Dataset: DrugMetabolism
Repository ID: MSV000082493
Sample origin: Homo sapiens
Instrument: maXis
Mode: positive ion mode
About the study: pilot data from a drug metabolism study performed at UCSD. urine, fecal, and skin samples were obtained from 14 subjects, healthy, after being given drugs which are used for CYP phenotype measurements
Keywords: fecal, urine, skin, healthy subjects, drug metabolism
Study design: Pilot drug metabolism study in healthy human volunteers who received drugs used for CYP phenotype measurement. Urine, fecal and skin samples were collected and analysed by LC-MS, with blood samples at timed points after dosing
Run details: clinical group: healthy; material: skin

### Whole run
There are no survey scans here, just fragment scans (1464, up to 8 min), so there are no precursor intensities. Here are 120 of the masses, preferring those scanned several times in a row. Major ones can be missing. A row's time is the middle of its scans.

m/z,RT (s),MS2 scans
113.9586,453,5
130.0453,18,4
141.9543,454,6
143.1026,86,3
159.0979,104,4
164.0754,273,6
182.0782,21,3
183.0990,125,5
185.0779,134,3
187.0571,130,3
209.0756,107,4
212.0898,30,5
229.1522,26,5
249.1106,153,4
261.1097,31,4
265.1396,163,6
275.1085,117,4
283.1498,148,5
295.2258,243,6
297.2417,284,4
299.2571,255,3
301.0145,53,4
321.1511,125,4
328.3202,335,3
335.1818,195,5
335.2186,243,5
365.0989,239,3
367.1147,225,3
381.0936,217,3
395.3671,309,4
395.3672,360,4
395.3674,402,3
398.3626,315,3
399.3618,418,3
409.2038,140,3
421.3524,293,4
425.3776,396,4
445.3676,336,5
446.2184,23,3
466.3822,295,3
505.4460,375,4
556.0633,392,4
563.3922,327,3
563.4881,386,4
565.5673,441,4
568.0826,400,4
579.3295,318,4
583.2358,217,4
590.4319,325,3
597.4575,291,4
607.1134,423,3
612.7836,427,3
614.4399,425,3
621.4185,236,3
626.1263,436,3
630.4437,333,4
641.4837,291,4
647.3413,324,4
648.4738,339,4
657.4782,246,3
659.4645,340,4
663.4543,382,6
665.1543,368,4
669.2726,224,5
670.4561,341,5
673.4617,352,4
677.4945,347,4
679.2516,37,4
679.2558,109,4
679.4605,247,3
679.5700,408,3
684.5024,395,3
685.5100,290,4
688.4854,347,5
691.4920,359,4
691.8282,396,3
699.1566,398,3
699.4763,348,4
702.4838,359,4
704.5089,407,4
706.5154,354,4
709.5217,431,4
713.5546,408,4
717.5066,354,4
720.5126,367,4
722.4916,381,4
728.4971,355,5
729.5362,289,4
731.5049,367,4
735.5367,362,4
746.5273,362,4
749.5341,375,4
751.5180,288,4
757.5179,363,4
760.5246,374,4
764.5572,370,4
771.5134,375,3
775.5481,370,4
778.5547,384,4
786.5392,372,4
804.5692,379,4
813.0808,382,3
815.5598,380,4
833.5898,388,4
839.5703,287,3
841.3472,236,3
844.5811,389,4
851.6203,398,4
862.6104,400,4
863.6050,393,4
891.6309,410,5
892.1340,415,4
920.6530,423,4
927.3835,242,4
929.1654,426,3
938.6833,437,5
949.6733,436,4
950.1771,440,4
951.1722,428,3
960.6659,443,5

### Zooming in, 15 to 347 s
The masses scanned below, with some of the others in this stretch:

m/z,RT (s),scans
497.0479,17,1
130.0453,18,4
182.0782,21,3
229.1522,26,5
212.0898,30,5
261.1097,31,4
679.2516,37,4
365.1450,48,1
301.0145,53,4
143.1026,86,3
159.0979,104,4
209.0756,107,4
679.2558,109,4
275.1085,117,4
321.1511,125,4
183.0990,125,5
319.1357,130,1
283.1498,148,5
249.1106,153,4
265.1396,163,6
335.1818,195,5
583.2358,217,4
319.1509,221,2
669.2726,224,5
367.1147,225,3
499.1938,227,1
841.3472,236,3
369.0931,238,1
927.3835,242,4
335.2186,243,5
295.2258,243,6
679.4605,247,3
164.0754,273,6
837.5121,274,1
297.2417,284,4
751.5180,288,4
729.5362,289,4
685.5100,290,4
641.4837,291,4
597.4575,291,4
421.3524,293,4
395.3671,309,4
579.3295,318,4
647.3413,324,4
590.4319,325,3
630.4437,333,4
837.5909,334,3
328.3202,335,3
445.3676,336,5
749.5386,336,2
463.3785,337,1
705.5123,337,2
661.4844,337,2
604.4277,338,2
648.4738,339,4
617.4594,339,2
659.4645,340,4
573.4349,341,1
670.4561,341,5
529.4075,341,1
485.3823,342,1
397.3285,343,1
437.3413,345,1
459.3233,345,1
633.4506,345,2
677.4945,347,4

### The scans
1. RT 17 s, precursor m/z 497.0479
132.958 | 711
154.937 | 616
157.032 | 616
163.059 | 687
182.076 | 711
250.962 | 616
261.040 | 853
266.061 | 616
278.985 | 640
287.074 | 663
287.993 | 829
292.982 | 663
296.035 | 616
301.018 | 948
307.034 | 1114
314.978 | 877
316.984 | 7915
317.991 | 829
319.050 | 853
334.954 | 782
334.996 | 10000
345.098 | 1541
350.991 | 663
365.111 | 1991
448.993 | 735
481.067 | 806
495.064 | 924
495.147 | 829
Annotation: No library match. Formula: undetermined. Losses from the precursor: C6H10O5 to 334.996, C6H12O6 to 316.984.

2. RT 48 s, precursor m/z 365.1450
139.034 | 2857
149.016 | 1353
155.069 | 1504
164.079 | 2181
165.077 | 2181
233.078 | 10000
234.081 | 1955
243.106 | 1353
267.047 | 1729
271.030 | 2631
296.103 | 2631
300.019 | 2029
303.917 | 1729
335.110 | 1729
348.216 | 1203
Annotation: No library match. Tentative formulas, best first: C16H21N4O6+, score 0.10.

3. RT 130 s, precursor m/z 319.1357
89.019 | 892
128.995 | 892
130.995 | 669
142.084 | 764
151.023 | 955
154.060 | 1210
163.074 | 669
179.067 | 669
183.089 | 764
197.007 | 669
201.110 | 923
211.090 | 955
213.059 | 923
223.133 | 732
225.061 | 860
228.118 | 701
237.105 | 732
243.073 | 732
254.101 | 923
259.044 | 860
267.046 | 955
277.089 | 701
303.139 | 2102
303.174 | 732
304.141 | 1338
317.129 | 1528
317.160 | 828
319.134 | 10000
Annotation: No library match. Formula: undetermined. Losses from the precursor: C3H6 to 277.089.

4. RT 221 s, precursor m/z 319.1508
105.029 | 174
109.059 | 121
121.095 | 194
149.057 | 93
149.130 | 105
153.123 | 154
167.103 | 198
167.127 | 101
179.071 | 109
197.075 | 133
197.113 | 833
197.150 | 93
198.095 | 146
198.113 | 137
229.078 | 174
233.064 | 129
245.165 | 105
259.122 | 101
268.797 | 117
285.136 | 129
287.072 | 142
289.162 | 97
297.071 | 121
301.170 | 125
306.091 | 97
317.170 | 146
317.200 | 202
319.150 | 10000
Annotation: Best ion formula, uncertain: C16H24NaO5+. This spectrum alone may not be enough to confirm it.

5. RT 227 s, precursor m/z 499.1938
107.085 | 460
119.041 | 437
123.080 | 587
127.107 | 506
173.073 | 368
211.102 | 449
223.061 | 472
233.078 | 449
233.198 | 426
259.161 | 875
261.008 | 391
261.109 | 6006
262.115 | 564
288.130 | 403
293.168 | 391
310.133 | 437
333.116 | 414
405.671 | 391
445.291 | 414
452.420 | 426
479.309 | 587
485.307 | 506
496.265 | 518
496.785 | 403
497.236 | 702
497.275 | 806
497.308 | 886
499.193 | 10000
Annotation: Best ion formula, uncertain: C25H32NaO9+.
Peak formulas, by exact mass: 107.085 = C8H11+ | 123.080 = C8H11O+ | 223.061 = C11H11O5+ | 499.193 = C25H32NaO9+ precursor

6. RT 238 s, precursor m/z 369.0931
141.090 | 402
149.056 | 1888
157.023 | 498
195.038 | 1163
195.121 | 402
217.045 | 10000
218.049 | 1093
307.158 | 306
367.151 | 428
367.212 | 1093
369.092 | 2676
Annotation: Best ion formula, uncertain: C18H18NaO7+. A better scan would help confirm this.
Peak formulas, by exact mass: 141.090 = C8H13O2+ | 149.056 = C7H10NaO2+ | 217.045 = C10H10NaO4+ (loss of C8H8O3) | 369.092 = C18H18NaO7+ precursor

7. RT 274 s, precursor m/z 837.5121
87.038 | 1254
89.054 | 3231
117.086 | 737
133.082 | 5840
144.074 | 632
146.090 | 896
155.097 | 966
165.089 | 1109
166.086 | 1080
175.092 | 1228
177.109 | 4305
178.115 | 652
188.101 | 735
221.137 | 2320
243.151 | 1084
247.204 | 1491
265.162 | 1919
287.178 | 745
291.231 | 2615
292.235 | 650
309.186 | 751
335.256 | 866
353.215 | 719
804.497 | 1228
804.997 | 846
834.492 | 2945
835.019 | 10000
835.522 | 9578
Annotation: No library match. Formula: undetermined. Small ions: 146.090 C5H12N3O2+.

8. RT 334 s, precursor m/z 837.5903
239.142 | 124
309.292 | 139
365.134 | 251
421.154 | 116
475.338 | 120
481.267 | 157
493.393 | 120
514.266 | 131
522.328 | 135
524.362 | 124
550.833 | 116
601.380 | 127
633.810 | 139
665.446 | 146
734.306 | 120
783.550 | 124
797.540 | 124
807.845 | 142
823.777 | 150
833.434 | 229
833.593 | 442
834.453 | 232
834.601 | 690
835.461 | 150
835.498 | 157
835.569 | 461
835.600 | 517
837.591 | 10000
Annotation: Best ion formula, uncertain: C42H86NaO14+. This ion alone may not settle the call.

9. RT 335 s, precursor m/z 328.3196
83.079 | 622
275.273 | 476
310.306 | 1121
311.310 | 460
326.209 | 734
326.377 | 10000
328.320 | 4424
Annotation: Best ion formula, uncertain: C20H42NO2+. Much of the strong signal is not assigned to this ion.

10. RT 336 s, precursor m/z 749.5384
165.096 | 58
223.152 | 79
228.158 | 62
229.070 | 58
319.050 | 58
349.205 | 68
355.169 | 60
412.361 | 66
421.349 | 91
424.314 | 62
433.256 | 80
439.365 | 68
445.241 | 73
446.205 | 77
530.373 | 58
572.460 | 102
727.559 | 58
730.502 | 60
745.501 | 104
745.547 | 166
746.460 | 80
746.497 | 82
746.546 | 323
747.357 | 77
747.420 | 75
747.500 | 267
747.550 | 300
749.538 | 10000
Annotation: Best ion formula, uncertain: C38H78NaO12+. This ion alone may not settle the call.

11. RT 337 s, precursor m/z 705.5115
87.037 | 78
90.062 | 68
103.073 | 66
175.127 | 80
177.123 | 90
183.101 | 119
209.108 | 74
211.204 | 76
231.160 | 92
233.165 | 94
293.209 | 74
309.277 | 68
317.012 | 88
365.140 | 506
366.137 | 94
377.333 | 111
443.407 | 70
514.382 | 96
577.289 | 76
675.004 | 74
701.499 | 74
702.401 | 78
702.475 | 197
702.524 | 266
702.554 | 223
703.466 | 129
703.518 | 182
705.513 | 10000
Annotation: Best ion formula, uncertain: C36H74NaO11+. This ion alone may not settle the call.

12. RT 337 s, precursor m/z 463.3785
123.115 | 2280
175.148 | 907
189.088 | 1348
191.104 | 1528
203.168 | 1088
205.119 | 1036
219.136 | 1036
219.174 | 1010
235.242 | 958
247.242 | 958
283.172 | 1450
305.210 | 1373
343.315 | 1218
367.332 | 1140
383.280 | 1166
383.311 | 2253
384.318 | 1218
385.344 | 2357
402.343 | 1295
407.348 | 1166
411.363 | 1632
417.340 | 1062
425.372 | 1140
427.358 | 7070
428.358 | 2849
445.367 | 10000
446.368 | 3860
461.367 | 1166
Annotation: Best ion formula, uncertain: C29H51O4+.
Peak formulas, by exact mass: 123.115 = C9H15+ | 175.148 = C13H19+ | 189.088 = C12H13O2+ | 191.104 = C12H15O2+ | 219.136 = C14H19O2+ | 219.174 = C15H23O+ | 235.242 = C17H31+ | 247.242 = C18H31+ | 305.210 = C19H29O3+ (loss of C10H22O) | 367.332 = C27H43+ | 383.311 = C23H43O4+ (loss of C6H8) | 385.344 = C27H45O+ (loss of C2H6O3) | 407.348 = C26H47O3+ (loss of C3H4O) | 427.358 = C29H47O2+ (loss of 2 H2O) | 445.367 = C29H49O3+ (loss of H2O)

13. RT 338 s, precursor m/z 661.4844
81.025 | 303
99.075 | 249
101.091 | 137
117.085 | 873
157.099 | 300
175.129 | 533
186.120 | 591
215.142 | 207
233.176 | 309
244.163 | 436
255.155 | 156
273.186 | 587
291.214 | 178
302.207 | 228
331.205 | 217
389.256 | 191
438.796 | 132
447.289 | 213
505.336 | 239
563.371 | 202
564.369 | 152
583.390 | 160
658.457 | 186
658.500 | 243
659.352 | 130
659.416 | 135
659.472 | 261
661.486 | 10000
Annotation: Composition C34H70NaO10+; not identified further. This ion alone may not settle the call.

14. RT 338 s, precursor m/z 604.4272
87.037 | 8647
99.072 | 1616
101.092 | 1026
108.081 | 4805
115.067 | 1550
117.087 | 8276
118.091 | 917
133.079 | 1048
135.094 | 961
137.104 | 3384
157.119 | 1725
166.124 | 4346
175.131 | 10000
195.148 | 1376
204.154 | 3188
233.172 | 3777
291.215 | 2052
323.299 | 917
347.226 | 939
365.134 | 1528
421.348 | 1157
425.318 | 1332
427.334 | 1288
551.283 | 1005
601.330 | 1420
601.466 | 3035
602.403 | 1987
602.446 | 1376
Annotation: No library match. Formula: undetermined. Small ions: 108.081 C7H10N+.

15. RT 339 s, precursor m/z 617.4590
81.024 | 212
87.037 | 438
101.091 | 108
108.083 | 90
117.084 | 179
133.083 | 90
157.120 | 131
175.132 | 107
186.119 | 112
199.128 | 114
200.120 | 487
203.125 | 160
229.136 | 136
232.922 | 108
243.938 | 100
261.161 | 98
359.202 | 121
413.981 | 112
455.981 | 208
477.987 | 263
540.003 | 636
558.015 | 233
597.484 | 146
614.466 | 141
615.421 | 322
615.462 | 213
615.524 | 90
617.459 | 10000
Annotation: Best ion formula, uncertain: C32H66NaO9+. This ion alone may not settle the call.

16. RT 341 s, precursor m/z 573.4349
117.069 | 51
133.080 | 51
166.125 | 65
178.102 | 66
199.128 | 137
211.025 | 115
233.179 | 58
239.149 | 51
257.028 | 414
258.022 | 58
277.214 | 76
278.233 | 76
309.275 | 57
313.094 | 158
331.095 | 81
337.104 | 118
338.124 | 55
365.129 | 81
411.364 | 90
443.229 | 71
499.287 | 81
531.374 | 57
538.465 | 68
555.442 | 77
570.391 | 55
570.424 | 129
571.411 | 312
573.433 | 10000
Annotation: Composition C30H62NaO8+; not identified further. This ion alone may not settle the call.

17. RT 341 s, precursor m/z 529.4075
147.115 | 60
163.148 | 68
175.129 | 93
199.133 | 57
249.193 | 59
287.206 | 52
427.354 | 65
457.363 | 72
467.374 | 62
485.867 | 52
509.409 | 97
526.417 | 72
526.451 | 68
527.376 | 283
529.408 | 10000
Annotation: Composition C28H58NaO7+; not identified further. This ion alone may not settle the call.

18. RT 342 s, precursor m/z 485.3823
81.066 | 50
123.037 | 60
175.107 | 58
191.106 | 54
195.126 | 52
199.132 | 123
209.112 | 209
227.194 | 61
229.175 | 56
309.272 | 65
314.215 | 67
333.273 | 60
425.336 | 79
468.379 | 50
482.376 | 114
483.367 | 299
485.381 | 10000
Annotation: Composition C26H54NaO6+; not identified further. This ion alone may not settle the call.

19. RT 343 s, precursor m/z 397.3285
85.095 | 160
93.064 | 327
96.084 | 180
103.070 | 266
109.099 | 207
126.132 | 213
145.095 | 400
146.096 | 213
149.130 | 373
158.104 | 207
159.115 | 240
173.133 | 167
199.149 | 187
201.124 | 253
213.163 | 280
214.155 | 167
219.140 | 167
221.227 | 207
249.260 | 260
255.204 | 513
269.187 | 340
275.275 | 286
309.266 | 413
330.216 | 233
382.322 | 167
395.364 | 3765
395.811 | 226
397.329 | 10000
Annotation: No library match. Formula: undetermined. Small ions: 146.096 C10H12N+, 145.095 C6H13N2O2+.

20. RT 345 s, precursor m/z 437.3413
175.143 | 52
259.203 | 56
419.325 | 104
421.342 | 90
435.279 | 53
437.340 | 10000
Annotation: Best ion formula, uncertain: C30H45O2+. This ion alone may not settle the call.

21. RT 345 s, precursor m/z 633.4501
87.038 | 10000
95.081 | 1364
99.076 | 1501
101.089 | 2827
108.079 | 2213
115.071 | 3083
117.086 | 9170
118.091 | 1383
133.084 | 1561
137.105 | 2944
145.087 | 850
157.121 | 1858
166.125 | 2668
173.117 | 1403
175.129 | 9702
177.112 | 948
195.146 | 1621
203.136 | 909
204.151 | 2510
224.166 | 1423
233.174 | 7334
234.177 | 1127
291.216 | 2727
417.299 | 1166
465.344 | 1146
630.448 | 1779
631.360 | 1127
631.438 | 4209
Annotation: Best ion formula, uncertain: C36H66KO6+. This ion alone may not settle the call. Much of the strong signal is not assigned to this ion.

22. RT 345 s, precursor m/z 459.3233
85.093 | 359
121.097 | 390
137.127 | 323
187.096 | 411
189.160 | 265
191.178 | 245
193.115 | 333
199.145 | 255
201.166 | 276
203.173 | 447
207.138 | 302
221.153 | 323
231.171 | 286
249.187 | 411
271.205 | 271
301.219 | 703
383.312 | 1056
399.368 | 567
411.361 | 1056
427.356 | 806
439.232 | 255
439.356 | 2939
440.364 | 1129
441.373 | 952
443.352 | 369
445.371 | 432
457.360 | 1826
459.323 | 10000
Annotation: Best ion formula, uncertain: C30H44NaO2+. This ion alone may not settle the call.

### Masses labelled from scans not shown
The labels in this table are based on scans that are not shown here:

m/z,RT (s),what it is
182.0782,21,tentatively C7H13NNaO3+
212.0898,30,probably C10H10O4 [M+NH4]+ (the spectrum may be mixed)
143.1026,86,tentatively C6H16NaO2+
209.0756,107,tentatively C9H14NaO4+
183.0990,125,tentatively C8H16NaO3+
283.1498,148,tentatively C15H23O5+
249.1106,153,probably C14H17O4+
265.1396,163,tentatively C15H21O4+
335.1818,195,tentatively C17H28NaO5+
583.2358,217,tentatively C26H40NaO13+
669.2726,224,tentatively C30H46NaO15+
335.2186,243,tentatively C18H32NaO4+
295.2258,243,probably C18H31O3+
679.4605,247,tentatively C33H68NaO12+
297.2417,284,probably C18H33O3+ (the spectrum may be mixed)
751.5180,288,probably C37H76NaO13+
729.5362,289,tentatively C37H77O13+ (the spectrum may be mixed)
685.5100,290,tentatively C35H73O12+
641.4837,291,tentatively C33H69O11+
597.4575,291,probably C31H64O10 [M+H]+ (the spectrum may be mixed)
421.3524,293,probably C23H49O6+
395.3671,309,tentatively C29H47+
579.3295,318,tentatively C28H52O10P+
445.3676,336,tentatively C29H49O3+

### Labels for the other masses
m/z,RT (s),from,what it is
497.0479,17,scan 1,unassigned
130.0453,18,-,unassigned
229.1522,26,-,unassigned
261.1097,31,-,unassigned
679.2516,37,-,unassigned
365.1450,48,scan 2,unassigned
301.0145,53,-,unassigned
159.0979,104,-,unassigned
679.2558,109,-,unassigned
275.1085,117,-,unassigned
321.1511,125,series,"probably a PEG-type polymer or detergent, one of a series 44.026 Da apart in neutral mass"
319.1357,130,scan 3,unassigned
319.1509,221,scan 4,tentatively C16H24NaO5+
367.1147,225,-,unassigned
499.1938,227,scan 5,tentatively C25H32NaO9+
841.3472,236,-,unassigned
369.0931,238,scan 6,tentatively C18H18NaO7+
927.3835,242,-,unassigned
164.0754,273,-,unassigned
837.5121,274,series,"probably a PEG-type polymer or detergent, one of a series 44.026 Da apart in neutral mass"
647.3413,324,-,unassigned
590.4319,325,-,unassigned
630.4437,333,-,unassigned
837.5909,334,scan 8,tentatively C42H86NaO14+
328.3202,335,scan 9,tentatively C20H42NO2+ (the spectrum may be mixed)
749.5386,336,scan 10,tentatively C38H78NaO12+
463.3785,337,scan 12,tentatively C29H51O4+
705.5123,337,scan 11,"tentatively C36H74NaO11+, in a PEG-type series, so probably a contaminant"
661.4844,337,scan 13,"probably C34H70NaO10+, in a PEG-type series, so probably a contaminant"
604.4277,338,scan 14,unassigned
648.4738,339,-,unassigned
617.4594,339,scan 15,"tentatively C32H66NaO9+, in a PEG-type series, so probably a contaminant"
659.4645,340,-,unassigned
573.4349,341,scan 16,"probably C30H62NaO8+, in a PEG-type series, so probably a contaminant"
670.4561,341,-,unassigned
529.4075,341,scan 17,"probably C28H58NaO7+, in a PEG-type series, so probably a contaminant"
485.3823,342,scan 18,"probably C26H54NaO6+, in a PEG-type series, so probably a contaminant"
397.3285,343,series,"probably a PEG-type polymer or detergent, one of a series 44.026 Da apart in neutral mass"
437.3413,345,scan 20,tentatively C30H45O2+
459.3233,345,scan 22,tentatively C30H44NaO2+
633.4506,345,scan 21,tentatively C36H66KO6+ (the spectrum may be mixed)
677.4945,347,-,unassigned